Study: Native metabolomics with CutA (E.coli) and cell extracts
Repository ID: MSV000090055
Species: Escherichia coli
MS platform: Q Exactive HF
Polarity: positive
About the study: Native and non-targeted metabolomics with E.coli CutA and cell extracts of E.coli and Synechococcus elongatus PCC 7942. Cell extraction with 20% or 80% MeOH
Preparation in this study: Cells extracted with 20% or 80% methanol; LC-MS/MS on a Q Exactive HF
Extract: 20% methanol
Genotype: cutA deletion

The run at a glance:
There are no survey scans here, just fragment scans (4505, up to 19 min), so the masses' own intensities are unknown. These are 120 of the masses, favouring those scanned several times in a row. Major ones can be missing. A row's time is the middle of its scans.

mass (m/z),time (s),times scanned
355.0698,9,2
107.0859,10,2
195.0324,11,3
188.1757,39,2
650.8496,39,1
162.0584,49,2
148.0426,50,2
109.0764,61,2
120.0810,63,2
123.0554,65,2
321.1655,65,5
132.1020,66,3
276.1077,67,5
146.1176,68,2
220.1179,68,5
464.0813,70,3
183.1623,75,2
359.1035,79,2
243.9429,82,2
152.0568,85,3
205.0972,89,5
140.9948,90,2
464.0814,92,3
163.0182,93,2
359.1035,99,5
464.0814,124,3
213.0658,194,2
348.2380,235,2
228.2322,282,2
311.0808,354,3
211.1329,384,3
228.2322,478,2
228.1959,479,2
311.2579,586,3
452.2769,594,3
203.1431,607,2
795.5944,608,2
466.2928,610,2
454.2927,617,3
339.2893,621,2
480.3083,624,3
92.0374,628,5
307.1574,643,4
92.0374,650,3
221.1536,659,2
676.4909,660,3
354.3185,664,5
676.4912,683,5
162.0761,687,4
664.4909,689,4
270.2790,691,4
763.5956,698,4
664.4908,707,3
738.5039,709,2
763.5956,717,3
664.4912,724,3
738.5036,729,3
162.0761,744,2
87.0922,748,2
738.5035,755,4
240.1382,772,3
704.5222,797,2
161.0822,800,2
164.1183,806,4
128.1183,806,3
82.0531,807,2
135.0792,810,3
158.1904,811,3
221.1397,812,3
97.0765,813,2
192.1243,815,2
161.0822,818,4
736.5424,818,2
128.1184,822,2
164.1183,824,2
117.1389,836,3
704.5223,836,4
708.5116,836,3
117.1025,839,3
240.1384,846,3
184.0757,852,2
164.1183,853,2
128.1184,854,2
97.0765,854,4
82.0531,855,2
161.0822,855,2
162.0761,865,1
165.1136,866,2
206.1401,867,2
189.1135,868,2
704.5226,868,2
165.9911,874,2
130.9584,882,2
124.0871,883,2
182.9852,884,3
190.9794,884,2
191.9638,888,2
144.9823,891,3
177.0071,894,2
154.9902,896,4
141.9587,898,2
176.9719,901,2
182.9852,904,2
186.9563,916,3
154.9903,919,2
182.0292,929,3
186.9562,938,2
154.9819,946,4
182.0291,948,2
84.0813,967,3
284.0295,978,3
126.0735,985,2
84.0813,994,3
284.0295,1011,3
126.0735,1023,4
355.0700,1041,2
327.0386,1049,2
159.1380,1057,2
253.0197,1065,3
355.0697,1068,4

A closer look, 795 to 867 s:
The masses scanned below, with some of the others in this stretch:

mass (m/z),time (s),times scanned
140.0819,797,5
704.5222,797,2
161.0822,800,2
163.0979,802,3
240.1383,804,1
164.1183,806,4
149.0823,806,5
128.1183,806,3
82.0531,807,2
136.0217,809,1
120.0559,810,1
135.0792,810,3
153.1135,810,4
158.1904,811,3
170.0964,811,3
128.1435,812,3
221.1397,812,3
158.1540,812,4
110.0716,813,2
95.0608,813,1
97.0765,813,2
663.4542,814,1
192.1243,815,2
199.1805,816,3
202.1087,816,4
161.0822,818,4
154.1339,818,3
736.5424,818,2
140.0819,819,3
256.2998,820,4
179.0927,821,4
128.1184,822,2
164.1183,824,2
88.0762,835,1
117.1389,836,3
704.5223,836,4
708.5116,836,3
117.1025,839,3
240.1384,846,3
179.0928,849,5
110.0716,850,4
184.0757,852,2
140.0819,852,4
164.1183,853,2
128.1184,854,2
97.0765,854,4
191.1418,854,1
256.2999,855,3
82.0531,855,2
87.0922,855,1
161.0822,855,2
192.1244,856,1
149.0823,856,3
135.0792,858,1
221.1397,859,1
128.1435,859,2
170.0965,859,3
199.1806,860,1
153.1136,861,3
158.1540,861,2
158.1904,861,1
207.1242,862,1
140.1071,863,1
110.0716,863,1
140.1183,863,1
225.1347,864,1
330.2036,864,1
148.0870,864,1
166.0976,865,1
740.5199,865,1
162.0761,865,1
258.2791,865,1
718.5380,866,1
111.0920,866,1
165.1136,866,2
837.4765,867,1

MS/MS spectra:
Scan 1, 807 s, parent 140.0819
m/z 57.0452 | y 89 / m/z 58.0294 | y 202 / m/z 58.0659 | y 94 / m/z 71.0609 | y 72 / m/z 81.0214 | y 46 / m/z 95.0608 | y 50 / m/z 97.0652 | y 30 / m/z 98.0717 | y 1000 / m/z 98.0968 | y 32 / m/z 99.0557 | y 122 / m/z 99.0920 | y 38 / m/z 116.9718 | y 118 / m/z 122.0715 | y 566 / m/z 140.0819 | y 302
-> Likely formula C6H9N3O ([M+H]+, ion C6H10N3O+). Class: Organonitrogen compounds.
Chance of each structure for C6H9N3O [M+H]+:
  N-(1-methylpyrazol-4-yl)acetamide, CC(=O)Nc1cnn(C)c1 (7%)
  N-(2-methyl-1H-imidazol-5-yl)acetamide, CC(=O)Nc1cnc(C)[nH]1 (6%)
  not listed (87%)
Peak assignments:
  57.0452: C2H5N2+
  58.0294: C2H4NO+
  58.0659: C3H8N+
  71.0609: C3H7N2+
  95.0608: C5H7N2+
  98.0717: C4H8N3+
  99.0557: C4H7N2O+
  122.0715: C6H8N3+
  140.0819: C6H10N3O+ precursor

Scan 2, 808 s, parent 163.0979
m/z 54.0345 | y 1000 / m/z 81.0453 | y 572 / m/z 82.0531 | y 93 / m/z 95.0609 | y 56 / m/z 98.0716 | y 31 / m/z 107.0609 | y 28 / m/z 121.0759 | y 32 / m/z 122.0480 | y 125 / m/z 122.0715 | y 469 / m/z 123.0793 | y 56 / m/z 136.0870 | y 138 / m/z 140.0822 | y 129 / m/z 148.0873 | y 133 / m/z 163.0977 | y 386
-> The ion is C8H11N4+.
Peak assignments:
  54.0345: C3H4N+
  81.0453: C4H5N2+
  95.0609: C5H7N2+
  122.0715: C6H8N3+
  136.0870: C7H10N3+
  163.0977: C8H11N4+ precursor

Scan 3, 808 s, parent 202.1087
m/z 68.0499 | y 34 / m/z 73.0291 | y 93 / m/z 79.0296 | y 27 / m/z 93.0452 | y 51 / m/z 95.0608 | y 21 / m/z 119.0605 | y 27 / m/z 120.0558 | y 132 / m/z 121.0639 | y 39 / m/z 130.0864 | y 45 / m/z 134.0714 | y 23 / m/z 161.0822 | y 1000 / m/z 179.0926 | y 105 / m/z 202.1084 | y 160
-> The ion is C10H12N5+.
Peak assignments:
  93.0452: C5H5N2+
  120.0558: C6H6N3+
  161.0822: C8H9N4+
  202.1084: C10H12N5+ precursor

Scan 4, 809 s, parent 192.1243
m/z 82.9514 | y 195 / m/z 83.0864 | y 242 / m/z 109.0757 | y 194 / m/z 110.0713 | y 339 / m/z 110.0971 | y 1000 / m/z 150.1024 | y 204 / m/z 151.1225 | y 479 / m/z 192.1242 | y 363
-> Likely formula C9H13N5 ([M+H]+, ion C9H14N5+).
Peak assignments:
  83.0864: C6H11+
  109.0757: C6H9N2+
  110.0713: C5H8N3+
  110.0971: C7H12N+
  150.1024: C8H12N3+
  192.1242: C9H14N5+ precursor

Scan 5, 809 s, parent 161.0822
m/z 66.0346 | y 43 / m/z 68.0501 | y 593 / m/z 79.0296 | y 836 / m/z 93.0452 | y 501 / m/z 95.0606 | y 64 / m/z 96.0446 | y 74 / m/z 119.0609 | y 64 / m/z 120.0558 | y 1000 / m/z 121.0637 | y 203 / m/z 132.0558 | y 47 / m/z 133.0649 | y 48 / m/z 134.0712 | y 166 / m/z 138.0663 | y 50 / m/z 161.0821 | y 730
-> The ion is C8H9N4+.
Peak assignments:
  66.0346: C4H4N+
  68.0501: C4H6N+
  79.0296: C4H3N2+
  93.0452: C5H5N2+
  95.0606: C5H7N2+
  119.0609: C7H7N2+
  120.0558: C6H6N3+
  121.0637: C6H7N3+•
  132.0558: C7H6N3+
  134.0712: C7H8N3+
  161.0821: C8H9N4+ precursor

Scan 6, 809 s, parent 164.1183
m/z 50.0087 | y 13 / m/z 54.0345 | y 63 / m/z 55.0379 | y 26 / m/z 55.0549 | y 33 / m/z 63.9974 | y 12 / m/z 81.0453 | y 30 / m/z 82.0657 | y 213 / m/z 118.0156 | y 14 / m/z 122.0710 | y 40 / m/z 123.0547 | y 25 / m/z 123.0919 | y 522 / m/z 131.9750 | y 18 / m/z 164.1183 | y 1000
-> The ion is C9H14N3+.
Peak assignments:
  54.0345: C3H4N+
  55.0549: C4H7+
  81.0453: C4H5N2+
  82.0657: C5H8N+
  122.0710: C6H8N3+
  123.0919: C7H11N2+
  164.1183: C9H14N3+ precursor

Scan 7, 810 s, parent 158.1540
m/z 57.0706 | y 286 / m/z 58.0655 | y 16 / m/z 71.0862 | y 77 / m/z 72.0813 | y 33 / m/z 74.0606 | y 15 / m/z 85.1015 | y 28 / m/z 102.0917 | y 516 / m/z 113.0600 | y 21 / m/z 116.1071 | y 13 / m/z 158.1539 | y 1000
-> Likely formula C9H19NO ([M+H]+, ion C9H20NO+).
Peak assignments:
  57.0706: C4H9+
  71.0862: C5H11+
  72.0813: C4H10N+
  85.1015: C6H13+
  102.0917: C5H12NO+
  158.1539: C9H20NO+ precursor

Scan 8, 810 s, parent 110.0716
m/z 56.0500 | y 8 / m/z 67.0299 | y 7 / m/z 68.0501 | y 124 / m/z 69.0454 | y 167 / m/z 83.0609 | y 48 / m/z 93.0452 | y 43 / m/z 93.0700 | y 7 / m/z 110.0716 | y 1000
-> The ion is C5H8N3+.
Peak assignments:
  56.0500: C3H6N+
  67.0299: C3H3N2+
  68.0501: C4H6N+
  69.0454: C3H5N2+
  83.0609: C4H7N2+
  93.0452: C5H5N2+
  110.0716: C5H8N3+ precursor

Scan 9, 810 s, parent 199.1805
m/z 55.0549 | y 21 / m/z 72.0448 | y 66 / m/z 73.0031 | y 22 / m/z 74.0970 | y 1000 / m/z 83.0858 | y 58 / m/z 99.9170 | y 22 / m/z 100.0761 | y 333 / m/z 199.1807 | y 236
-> Likely formula C11H22N2O ([M+H]+, ion C11H23N2O+). Class: Organic carbonic acids and derivatives.
Chance of each structure for C11H22N2O [M+H]+:
  3-cyclohexyl-1,1-diethylurea, CCN(CC)C(=O)NC1CCCCC1 (20%)
  not listed (80%)
Peak assignments:
  72.0448: C3H6NO+
  74.0970: C4H12N+
  83.0858: C6H11+
  100.0761: C5H10NO+
  199.1807: C11H23N2O+ precursor

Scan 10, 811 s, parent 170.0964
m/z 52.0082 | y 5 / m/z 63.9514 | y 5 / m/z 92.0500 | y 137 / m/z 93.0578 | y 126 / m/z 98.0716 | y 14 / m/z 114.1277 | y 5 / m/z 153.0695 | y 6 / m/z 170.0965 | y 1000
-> The ion is C12H12N+. Class: Benzene and substituted derivatives.
Peak assignments:
  92.0500: C6H6N+
  93.0578: C6H7N+•
  153.0695: C12H9+
  170.0965: C12H12N+ precursor

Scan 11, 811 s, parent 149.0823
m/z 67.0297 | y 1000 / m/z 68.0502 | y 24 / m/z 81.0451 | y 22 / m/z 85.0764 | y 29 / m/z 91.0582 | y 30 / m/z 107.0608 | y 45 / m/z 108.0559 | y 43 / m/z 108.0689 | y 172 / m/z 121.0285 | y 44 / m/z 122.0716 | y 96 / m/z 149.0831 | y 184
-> The ion is C7H9N4+.
Peak assignments:
  67.0297: C3H3N2+
  107.0608: C6H7N2+
  108.0559: C5H6N3+
  108.0689: C6H8N2+•
  122.0716: C6H8N3+
  149.0831: C7H9N4+ precursor

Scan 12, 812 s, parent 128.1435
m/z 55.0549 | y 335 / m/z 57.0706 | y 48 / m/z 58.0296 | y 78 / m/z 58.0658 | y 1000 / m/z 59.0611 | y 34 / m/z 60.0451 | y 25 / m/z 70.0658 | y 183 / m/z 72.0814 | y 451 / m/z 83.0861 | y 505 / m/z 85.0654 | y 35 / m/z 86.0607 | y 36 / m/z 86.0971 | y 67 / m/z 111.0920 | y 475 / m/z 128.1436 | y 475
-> Likely formula C8H17N ([M+H]+, ion C8H18N+). Class: Organonitrogen compounds.
Chance of each structure for C8H17N [M+H]+:
  N-ethylhex-2-en-1-amine, CCCC=CCNCC (10%)
  N,N,4-trimethylpent-3-en-1-amine, CC(C)=CCCN(C)C (8%)
  not listed (82%)
Peak assignments:
  55.0549: C4H7+
  57.0706: C4H9+
  58.0658: C3H8N+
  70.0658: C4H8N+
  72.0814: C4H10N+
  83.0861: C6H11+
  86.0971: C5H12N+
  128.1436: C8H18N+ precursor

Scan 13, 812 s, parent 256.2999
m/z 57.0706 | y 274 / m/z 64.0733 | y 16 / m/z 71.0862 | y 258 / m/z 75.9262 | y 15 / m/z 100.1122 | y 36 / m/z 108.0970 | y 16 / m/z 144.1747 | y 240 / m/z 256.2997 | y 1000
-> The ion is C17H38N+. Class: Organonitrogen compounds.
Peak assignments:
  57.0706: C4H9+
  71.0862: C5H11+
  100.1122: C6H14N+
  144.1747: C9H22N+
  256.2997: C17H38N+ precursor

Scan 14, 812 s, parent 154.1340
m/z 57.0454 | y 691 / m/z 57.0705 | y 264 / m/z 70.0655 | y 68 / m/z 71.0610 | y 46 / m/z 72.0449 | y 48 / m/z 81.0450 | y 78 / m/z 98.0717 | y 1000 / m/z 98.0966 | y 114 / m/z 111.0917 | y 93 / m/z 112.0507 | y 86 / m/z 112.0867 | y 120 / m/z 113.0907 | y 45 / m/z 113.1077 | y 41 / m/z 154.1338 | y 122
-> Likely formula C8H15N3 ([M+H]+, ion C8H16N3+).
Peak assignments:
  57.0454: C2H5N2+
  57.0705: C4H9+
  70.0655: C4H8N+
  71.0610: C3H7N2+
  81.0450: C4H5N2+
  98.0717: C4H8N3+
  98.0966: C6H12N+
  111.0917: C6H11N2+
  112.0867: C5H10N3+
  113.1077: C6H13N2+
  154.1338: C8H16N3+ precursor

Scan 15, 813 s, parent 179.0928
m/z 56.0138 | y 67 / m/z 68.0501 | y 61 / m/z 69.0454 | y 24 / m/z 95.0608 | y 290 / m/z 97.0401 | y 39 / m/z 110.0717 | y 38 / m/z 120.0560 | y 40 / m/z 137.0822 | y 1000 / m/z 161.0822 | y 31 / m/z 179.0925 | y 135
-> The ion is C8H11N4O+.
Peak assignments:
  56.0138: C2H2NO+
  68.0501: C4H6N+
  95.0608: C5H7N2+
  120.0560: C6H6N3+
  137.0822: C6H9N4+
  179.0925: C8H11N4O+ precursor

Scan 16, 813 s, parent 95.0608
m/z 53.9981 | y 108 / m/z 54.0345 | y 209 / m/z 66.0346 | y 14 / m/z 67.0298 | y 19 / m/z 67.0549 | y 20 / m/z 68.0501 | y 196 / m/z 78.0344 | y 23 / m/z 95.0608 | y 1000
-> The ion is C5H7N2+. Class: Organonitrogen compounds.
Peak assignments:
  54.0345: C3H4N+
  66.0346: C4H4N+
  67.0298: C3H3N2+
  68.0501: C4H6N+
  78.0344: C5H4N+
  95.0608: C5H7N2+ precursor

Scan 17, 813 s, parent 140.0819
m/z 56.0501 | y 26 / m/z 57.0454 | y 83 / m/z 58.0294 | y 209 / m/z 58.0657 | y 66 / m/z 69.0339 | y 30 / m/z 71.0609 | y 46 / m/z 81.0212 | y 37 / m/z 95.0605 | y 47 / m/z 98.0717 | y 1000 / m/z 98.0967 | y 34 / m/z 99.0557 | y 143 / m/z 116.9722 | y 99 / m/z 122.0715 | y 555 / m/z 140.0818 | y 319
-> Likely formula C6H9N3O ([M+H]+, ion C6H10N3O+). Class: Organonitrogen compounds.
Chance of each structure for C6H9N3O [M+H]+:
  N-(1-methylpyrazol-4-yl)acetamide, CC(=O)Nc1cnn(C)c1 (7%)
  N-(2-methyl-1H-imidazol-5-yl)acetamide, CC(=O)Nc1cnc(C)[nH]1 (6%)
  not listed (87%)
Peak assignments:
  57.0454: C2H5N2+
  58.0294: C2H4NO+
  58.0657: C3H8N+
  71.0609: C3H7N2+
  95.0605: C5H7N2+
  98.0717: C4H8N3+
  99.0557: C4H7N2O+
  122.0715: C6H8N3+
  140.0818: C6H10N3O+ precursor

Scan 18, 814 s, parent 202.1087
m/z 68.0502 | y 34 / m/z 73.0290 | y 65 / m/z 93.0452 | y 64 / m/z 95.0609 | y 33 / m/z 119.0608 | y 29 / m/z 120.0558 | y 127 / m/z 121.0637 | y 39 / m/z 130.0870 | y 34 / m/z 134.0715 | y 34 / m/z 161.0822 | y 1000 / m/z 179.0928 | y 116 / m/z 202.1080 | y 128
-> The ion is C10H12N5+.
Peak assignments:
  93.0452: C5H5N2+
  120.0558: C6H6N3+
  161.0822: C8H9N4+
  202.1080: C10H12N5+ precursor

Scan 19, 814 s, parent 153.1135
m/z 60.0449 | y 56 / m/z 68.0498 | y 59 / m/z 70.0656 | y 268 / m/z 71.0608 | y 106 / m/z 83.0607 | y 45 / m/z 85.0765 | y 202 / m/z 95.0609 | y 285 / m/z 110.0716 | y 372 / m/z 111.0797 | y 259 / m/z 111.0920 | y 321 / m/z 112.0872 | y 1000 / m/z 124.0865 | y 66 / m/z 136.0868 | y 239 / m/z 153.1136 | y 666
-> The ion is C7H13N4+.
Peak assignments:
  68.0498: C4H6N+
  70.0656: C4H8N+
  71.0608: C3H7N2+
  83.0607: C4H7N2+
  85.0765: C4H9N2+
  95.0609: C5H7N2+
  110.0716: C5H8N3+
  111.0920: C6H11N2+
  112.0872: C5H10N3+
  124.0865: C6H10N3+
  136.0868: C7H10N3+
  153.1136: C7H13N4+ precursor

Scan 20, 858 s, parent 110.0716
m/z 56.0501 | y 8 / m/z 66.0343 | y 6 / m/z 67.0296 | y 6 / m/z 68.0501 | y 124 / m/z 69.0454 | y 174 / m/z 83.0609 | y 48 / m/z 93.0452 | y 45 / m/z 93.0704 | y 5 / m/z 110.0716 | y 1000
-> The ion is C5H8N3+.
Peak assignments:
  56.0501: C3H6N+
  68.0501: C4H6N+
  69.0454: C3H5N2+
  83.0609: C4H7N2+
  93.0452: C5H5N2+
  110.0716: C5H8N3+ precursor

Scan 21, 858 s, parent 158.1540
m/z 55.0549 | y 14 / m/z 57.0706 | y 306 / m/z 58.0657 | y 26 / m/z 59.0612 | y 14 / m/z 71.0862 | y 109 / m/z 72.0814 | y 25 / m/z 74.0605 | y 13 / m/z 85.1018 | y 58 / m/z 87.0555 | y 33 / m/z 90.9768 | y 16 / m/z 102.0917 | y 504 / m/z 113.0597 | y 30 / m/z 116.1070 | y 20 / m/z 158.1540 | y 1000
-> Likely formula C9H19NO ([M+H]+, ion C9H20NO+).
Peak assignments:
  57.0706: C4H9+
  58.0657: C3H8N+
  71.0862: C5H11+
  72.0814: C4H10N+
  85.1018: C6H13+
  102.0917: C5H12NO+
  116.1070: C6H14NO+
  158.1540: C9H20NO+ precursor

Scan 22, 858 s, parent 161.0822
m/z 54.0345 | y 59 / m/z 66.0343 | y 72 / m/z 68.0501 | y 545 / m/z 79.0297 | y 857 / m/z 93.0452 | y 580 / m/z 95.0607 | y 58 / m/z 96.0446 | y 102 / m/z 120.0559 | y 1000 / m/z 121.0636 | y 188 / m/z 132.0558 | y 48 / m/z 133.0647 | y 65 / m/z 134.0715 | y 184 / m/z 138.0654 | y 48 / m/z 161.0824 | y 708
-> The ion is C8H9N4+.
Peak assignments:
  54.0345: C3H4N+
  66.0343: C4H4N+
  68.0501: C4H6N+
  79.0297: C4H3N2+
  93.0452: C5H5N2+
  95.0607: C5H7N2+
  120.0559: C6H6N3+
  121.0636: C6H7N3+•
  132.0558: C7H6N3+
  134.0715: C7H8N3+
  161.0824: C8H9N4+ precursor

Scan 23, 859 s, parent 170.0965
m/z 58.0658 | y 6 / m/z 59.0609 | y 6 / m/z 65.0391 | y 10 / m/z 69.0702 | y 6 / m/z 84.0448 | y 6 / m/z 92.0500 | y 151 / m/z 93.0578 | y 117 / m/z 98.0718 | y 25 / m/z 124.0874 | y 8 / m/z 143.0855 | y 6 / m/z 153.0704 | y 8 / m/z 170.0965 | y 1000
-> The ion is C12H12N+. Class: Benzene and substituted derivatives.
Peak assignments:
  65.0391: C5H5+
  92.0500: C6H6N+
  93.0578: C6H7N+•
  143.0855: C11H11+
  153.0704: C12H9+
  170.0965: C12H12N+ precursor

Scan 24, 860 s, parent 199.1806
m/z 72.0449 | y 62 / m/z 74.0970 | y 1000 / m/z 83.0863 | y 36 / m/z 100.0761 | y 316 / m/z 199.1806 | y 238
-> Likely formula C11H22N2O ([M+H]+, ion C11H23N2O+).
Chance of each structure for C11H22N2O [M+H]+:
  3-cyclohexyl-1,1-diethylurea, CCN(CC)C(=O)NC1CCCCC1 (20%)
  not listed (80%)
Peak assignments:
  72.0449: C3H6NO+
  74.0970: C4H12N+
  100.0761: C5H10NO+
  199.1806: C11H23N2O+ precursor

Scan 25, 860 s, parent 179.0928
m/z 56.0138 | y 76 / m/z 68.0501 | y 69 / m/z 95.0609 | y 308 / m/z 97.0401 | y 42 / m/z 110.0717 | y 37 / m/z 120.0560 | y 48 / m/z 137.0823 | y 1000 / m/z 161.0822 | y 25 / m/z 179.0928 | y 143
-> The ion is C8H11N4O+.
Peak assignments:
  56.0138: C2H2NO+
  68.0501: C4H6N+
  95.0609: C5H7N2+
  97.0401: C4H5N2O+
  120.0560: C6H6N3+
  137.0823: C6H9N4+
  179.0928: C8H11N4O+ precursor

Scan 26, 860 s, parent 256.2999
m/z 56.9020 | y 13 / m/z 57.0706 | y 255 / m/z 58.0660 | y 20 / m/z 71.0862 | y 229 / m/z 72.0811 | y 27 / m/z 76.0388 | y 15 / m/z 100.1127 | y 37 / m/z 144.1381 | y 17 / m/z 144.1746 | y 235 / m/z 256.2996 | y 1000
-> The ion is C17H38N+. Class: Organonitrogen compounds.
Peak assignments:
  57.0706: C4H9+
  58.0660: C3H8N+
  71.0862: C5H11+
  72.0811: C4H10N+
  100.1127: C6H14N+
  144.1746: C9H22N+
  256.2996: C17H38N+ precursor

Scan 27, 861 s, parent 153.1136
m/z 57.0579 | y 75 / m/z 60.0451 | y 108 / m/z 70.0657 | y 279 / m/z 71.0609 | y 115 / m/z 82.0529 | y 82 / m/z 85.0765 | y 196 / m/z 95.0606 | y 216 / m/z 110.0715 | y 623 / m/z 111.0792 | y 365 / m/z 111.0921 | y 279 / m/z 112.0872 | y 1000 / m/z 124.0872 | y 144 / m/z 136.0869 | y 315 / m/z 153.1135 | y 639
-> The ion is C7H13N4+.
Peak assignments:
  70.0657: C4H8N+
  71.0609: C3H7N2+
  85.0765: C4H9N2+
  95.0606: C5H7N2+
  110.0715: C5H8N3+
  111.0921: C6H11N2+
  112.0872: C5H10N3+
  124.0872: C6H10N3+
  136.0869: C7H10N3+
  153.1135: C7H13N4+ precursor

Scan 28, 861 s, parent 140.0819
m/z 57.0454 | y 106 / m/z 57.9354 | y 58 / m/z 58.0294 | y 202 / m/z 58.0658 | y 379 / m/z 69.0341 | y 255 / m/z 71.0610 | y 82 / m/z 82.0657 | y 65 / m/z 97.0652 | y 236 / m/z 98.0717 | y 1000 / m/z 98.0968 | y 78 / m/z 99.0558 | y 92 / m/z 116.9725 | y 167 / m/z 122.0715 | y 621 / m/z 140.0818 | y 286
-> Likely formula C6H9N3O ([M+H]+, ion C6H10N3O+). Class: Organonitrogen compounds.
Chance of each structure for C6H9N3O [M+H]+:
  N-(1-methylpyrazol-4-yl)acetamide, CC(=O)Nc1cnn(C)c1 (6%)
  N-(2-methyl-1H-imidazol-5-yl)acetamide, CC(=O)Nc1cnc(C)[nH]1 (6%)
  not listed (88%)
Peak assignments:
  57.0454: C2H5N2+
  58.0294: C2H4NO+
  58.0658: C3H8N+
  69.0341: C4H5O+
  71.0610: C3H7N2+
  82.0657: C5H8N+
  98.0717: C4H8N3+
  99.0558: C4H7N2O+
  122.0715: C6H8N3+
  140.0818: C6H10N3O+ precursor

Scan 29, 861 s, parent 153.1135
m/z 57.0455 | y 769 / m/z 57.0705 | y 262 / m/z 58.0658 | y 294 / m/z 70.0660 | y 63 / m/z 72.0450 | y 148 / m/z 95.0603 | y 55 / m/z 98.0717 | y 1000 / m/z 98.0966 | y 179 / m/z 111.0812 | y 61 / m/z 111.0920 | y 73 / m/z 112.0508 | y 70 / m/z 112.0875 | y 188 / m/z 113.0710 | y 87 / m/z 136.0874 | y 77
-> The ion is C7H13N4+.
Chance of each structure for C7H12N4 [M+H]+:
  4-ethyl-N,6-dimethyl-1,3,5-triazin-2-amine, CCc1nc(C)nc(NC)n1 (20%)
  not listed (80%)
Peak assignments:
  57.0455: C2H5N2+
  57.0705: C4H9+
  58.0658: C3H8N+
  70.0660: C4H8N+
  95.0603: C5H7N2+
  98.0717: C4H8N3+
  98.0966: C6H12N+
  111.0920: C6H11N2+
  112.0875: C5H10N3+
  136.0874: C7H10N3+

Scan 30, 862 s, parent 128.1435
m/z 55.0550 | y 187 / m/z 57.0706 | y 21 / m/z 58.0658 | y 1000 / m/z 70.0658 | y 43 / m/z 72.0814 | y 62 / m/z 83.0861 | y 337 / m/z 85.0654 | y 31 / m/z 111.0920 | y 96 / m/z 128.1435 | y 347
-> Likely formula C8H17N ([M+H]+, ion C8H18N+). Class: Organonitrogen compounds.
Chance of each structure for C8H17N [M+H]+:
  N-ethylhex-2-en-1-amine, CCCC=CCNCC (10%)
  N,N,4-trimethylpent-3-en-1-amine, CC(C)=CCCN(C)C (8%)
  not listed (82%)
Peak assignments:
  55.0550: C4H7+
  58.0658: C3H8N+
  70.0658: C4H8N+
  72.0814: C4H10N+
  83.0861: C6H11+
  128.1435: C8H18N+ precursor

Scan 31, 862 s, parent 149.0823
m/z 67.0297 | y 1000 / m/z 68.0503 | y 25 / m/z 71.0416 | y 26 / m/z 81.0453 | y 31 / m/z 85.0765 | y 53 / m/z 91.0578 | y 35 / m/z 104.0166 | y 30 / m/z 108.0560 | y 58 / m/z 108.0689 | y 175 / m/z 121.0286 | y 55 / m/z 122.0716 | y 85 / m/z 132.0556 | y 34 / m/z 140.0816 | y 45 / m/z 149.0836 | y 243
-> The ion is C7H9N4+.
Peak assignments:
  67.0297: C3H3N2+
  108.0560: C5H6N3+
  108.0689: C6H8N2+•
  122.0716: C6H8N3+
  149.0836: C7H9N4+ precursor

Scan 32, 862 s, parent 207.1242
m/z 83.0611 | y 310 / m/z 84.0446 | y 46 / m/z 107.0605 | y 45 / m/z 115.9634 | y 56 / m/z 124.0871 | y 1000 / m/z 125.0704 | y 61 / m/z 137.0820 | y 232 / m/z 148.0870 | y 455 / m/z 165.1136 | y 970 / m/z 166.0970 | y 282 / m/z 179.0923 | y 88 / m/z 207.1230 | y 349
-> The ion is C10H15N4O+.
Peak assignments:
  83.0611: C4H7N2+
  84.0446: C4H6NO+
  107.0605: C6H7N2+
  124.0871: C6H10N3+
  125.0704: C6H9N2O+
  137.0820: C6H9N4+
  148.0870: C8H10N3+
  165.1136: C8H13N4+
  166.0970: C8H12N3O+
  179.0923: C8H11N4O+
  207.1230: C10H15N4O+ precursor

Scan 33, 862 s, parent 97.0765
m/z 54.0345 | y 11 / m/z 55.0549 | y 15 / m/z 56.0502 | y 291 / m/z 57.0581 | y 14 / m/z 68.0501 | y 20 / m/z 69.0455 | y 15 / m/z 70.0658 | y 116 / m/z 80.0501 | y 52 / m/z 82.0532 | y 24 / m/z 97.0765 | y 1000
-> The ion is C5H9N2+.
Peak assignments:
  55.0549: C4H7+
  56.0502: C3H6N+
  68.0501: C4H6N+
  69.0455: C3H5N2+
  70.0658: C4H8N+
  80.0501: C5H6N+
  97.0765: C5H9N2+ precursor

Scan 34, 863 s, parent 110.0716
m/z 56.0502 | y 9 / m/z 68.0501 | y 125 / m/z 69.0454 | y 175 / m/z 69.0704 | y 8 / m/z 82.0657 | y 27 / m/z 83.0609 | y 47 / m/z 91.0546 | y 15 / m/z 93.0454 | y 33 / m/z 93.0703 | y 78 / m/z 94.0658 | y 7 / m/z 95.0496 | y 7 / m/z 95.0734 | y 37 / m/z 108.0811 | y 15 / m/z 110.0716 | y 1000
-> The ion is C5H8N3+.
Peak assignments:
  56.0502: C3H6N+
  68.0501: C4H6N+
  69.0454: C3H5N2+
  83.0609: C4H7N2+
  93.0454: C5H5N2+
  110.0716: C5H8N3+ precursor

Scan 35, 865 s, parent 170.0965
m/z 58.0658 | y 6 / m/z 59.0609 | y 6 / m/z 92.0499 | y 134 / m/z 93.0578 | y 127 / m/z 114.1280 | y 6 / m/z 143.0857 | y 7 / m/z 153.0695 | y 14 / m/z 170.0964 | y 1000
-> The ion is C12H12N+. Class: Benzene and substituted derivatives.
Peak assignments:
  92.0499: C6H6N+
  93.0578: C6H7N+•
  143.0857: C11H11+
  153.0695: C12H9+
  170.0964: C12H12N+ precursor

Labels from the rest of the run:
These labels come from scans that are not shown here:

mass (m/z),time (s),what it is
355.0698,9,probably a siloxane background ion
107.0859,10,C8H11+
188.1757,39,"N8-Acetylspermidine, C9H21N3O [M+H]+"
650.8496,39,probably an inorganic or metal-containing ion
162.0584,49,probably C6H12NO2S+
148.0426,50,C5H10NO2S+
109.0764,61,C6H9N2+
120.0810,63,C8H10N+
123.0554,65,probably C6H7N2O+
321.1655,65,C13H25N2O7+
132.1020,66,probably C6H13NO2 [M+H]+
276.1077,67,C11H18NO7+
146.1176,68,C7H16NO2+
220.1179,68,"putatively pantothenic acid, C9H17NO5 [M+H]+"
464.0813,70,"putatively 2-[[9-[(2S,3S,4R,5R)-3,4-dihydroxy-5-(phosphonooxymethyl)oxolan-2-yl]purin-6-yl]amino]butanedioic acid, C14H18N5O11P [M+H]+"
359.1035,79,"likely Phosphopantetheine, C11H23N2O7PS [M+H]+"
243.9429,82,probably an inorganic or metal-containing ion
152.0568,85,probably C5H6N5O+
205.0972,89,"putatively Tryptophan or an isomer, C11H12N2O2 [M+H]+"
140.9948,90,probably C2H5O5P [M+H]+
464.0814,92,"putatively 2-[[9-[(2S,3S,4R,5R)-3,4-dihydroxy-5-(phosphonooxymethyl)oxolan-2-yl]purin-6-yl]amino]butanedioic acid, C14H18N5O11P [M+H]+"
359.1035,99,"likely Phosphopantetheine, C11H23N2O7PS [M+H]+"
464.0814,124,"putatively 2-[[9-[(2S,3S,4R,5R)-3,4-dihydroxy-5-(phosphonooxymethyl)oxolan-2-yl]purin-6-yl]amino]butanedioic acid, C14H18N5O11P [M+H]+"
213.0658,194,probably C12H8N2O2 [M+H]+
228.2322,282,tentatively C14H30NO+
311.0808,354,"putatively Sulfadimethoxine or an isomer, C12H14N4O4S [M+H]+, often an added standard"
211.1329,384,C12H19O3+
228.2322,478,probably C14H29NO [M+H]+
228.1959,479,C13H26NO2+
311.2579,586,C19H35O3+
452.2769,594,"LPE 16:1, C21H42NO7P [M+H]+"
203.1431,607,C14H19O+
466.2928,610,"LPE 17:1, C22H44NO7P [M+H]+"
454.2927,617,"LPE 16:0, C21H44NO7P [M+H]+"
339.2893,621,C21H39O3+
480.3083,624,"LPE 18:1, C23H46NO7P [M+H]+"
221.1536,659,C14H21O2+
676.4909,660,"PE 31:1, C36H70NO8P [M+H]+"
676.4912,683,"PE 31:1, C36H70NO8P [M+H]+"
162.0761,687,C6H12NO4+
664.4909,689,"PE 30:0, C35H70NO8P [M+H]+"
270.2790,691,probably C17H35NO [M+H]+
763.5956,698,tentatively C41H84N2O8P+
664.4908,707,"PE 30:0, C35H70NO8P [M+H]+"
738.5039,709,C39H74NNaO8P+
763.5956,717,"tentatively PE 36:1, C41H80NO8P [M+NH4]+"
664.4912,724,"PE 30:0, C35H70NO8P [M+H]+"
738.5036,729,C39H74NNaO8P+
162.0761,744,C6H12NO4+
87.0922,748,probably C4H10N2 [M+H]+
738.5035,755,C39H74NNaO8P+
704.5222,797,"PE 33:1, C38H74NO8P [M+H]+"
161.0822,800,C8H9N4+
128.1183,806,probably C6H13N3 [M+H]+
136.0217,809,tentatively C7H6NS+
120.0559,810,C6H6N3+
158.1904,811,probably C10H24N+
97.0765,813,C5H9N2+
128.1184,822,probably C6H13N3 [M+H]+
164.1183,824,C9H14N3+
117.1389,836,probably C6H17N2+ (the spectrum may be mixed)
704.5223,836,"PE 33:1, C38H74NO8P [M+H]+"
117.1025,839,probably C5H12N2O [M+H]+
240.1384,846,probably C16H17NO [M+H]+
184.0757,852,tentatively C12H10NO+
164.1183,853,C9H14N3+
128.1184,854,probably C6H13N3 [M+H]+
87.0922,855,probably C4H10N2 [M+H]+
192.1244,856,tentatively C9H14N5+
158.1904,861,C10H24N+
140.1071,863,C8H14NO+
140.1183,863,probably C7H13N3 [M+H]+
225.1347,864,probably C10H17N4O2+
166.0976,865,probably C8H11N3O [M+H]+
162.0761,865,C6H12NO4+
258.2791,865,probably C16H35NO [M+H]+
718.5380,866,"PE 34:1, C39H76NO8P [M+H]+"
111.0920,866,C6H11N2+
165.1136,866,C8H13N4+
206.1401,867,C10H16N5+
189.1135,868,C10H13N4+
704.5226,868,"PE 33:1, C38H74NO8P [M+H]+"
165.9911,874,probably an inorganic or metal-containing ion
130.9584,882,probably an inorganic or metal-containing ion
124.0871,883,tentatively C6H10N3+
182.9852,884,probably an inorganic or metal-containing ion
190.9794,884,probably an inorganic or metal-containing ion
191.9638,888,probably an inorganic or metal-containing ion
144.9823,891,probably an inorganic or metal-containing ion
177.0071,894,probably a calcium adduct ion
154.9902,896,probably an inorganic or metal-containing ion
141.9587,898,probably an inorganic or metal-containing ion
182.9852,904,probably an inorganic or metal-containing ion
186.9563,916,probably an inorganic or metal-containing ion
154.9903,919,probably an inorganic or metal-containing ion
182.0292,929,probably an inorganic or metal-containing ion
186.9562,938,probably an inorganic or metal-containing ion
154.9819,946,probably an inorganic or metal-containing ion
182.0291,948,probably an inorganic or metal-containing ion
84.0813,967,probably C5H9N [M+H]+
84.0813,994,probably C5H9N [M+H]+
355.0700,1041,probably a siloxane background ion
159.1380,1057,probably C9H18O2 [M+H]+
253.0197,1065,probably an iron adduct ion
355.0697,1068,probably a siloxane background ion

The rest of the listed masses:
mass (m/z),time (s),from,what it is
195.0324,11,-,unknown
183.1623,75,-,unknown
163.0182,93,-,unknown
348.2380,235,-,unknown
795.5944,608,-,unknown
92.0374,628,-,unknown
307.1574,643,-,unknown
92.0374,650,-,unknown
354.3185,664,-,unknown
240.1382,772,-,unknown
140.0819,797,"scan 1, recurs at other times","probably C6H9N3O [M+H]+ (perhaps background, or a peak's tail)"
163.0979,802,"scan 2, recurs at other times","C8H11N4+ (perhaps background, or a peak's tail)"
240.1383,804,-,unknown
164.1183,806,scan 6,C9H14N3+
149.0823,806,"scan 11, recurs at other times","C7H9N4+ (perhaps background, or a peak's tail)"
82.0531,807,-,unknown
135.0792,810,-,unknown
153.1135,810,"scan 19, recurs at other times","C7H13N4+ (perhaps background, or a peak's tail)"
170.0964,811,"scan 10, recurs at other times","C12H12N+ (perhaps background, or a peak's tail)"
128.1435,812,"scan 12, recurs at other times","probably C8H17N [M+H]+ (perhaps background, or a peak's tail)"
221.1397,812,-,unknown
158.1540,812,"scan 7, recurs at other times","probably C9H19NO [M+H]+ (perhaps background, or a peak's tail)"
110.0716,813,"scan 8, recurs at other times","C5H8N3+ (perhaps background, or a peak's tail)"
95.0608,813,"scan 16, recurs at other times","C5H7N2+ (perhaps background, or a peak's tail)"
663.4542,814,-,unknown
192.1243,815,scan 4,probably C9H13N5 [M+H]+
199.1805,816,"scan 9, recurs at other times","probably C11H22N2O [M+H]+ (perhaps background, or a peak's tail)"
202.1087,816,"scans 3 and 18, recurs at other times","C10H12N5+ (perhaps background, or a peak's tail)"
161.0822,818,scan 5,C8H9N4+
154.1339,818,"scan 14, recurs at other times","probably C8H15N3 [M+H]+ (perhaps background, or a peak's tail)"
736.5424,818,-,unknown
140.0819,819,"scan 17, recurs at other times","probably C6H9N3O [M+H]+ (perhaps background, or a peak's tail)"
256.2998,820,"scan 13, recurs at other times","C17H38N+ (perhaps background, or a peak's tail)"
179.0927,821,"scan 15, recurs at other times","C8H11N4O+ (perhaps background, or a peak's tail)"
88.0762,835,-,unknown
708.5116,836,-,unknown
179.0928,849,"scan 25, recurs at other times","C8H11N4O+ (perhaps background, or a peak's tail)"
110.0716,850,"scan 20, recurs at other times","C5H8N3+ (perhaps background, or a peak's tail)"
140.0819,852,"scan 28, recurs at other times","probably C6H9N3O [M+H]+ (perhaps background, or a peak's tail)"
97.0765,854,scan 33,C5H9N2+
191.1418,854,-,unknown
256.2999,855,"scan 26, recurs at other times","C17H38N+ (perhaps background, or a peak's tail)"
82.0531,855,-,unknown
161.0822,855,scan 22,C8H9N4+
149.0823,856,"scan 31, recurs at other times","C7H9N4+ (perhaps background, or a peak's tail)"
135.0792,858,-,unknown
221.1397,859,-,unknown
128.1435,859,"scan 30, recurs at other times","probably C8H17N [M+H]+ (perhaps background, or a peak's tail)"
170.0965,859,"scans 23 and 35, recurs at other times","C12H12N+ (perhaps background, or a peak's tail)"
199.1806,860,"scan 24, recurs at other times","probably C11H22N2O [M+H]+ (perhaps background, or a peak's tail)"
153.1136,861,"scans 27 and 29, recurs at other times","C7H13N4+ (perhaps background, or a peak's tail)"
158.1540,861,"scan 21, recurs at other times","probably C9H19NO [M+H]+ (perhaps background, or a peak's tail)"
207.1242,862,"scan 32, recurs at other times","C10H15N4O+ (perhaps background, or a peak's tail)"
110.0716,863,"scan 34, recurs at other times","C5H8N3+ (perhaps background, or a peak's tail)"
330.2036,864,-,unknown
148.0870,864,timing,probably [M+H-H2O]+ of the molecule that gives 166.0976 (C8H11N3O)
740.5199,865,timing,probably [M+Na]+ of the molecule that gives 718.5380 (PE 34:1)
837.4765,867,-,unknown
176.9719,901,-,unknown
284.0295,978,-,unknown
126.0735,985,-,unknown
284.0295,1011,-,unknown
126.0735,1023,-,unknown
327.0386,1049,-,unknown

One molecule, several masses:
- At 865 s, 2 masses probably come from one molecule, C8H11N3O: 166.0976 [M+H]+ and 148.0870 [M+H-H2O]+.
- At 866 s, 2 masses probably come from one molecule, PE 34:1 (C39H76NO8P): 718.5380 [M+H]+ and 740.5199 [M+Na]+.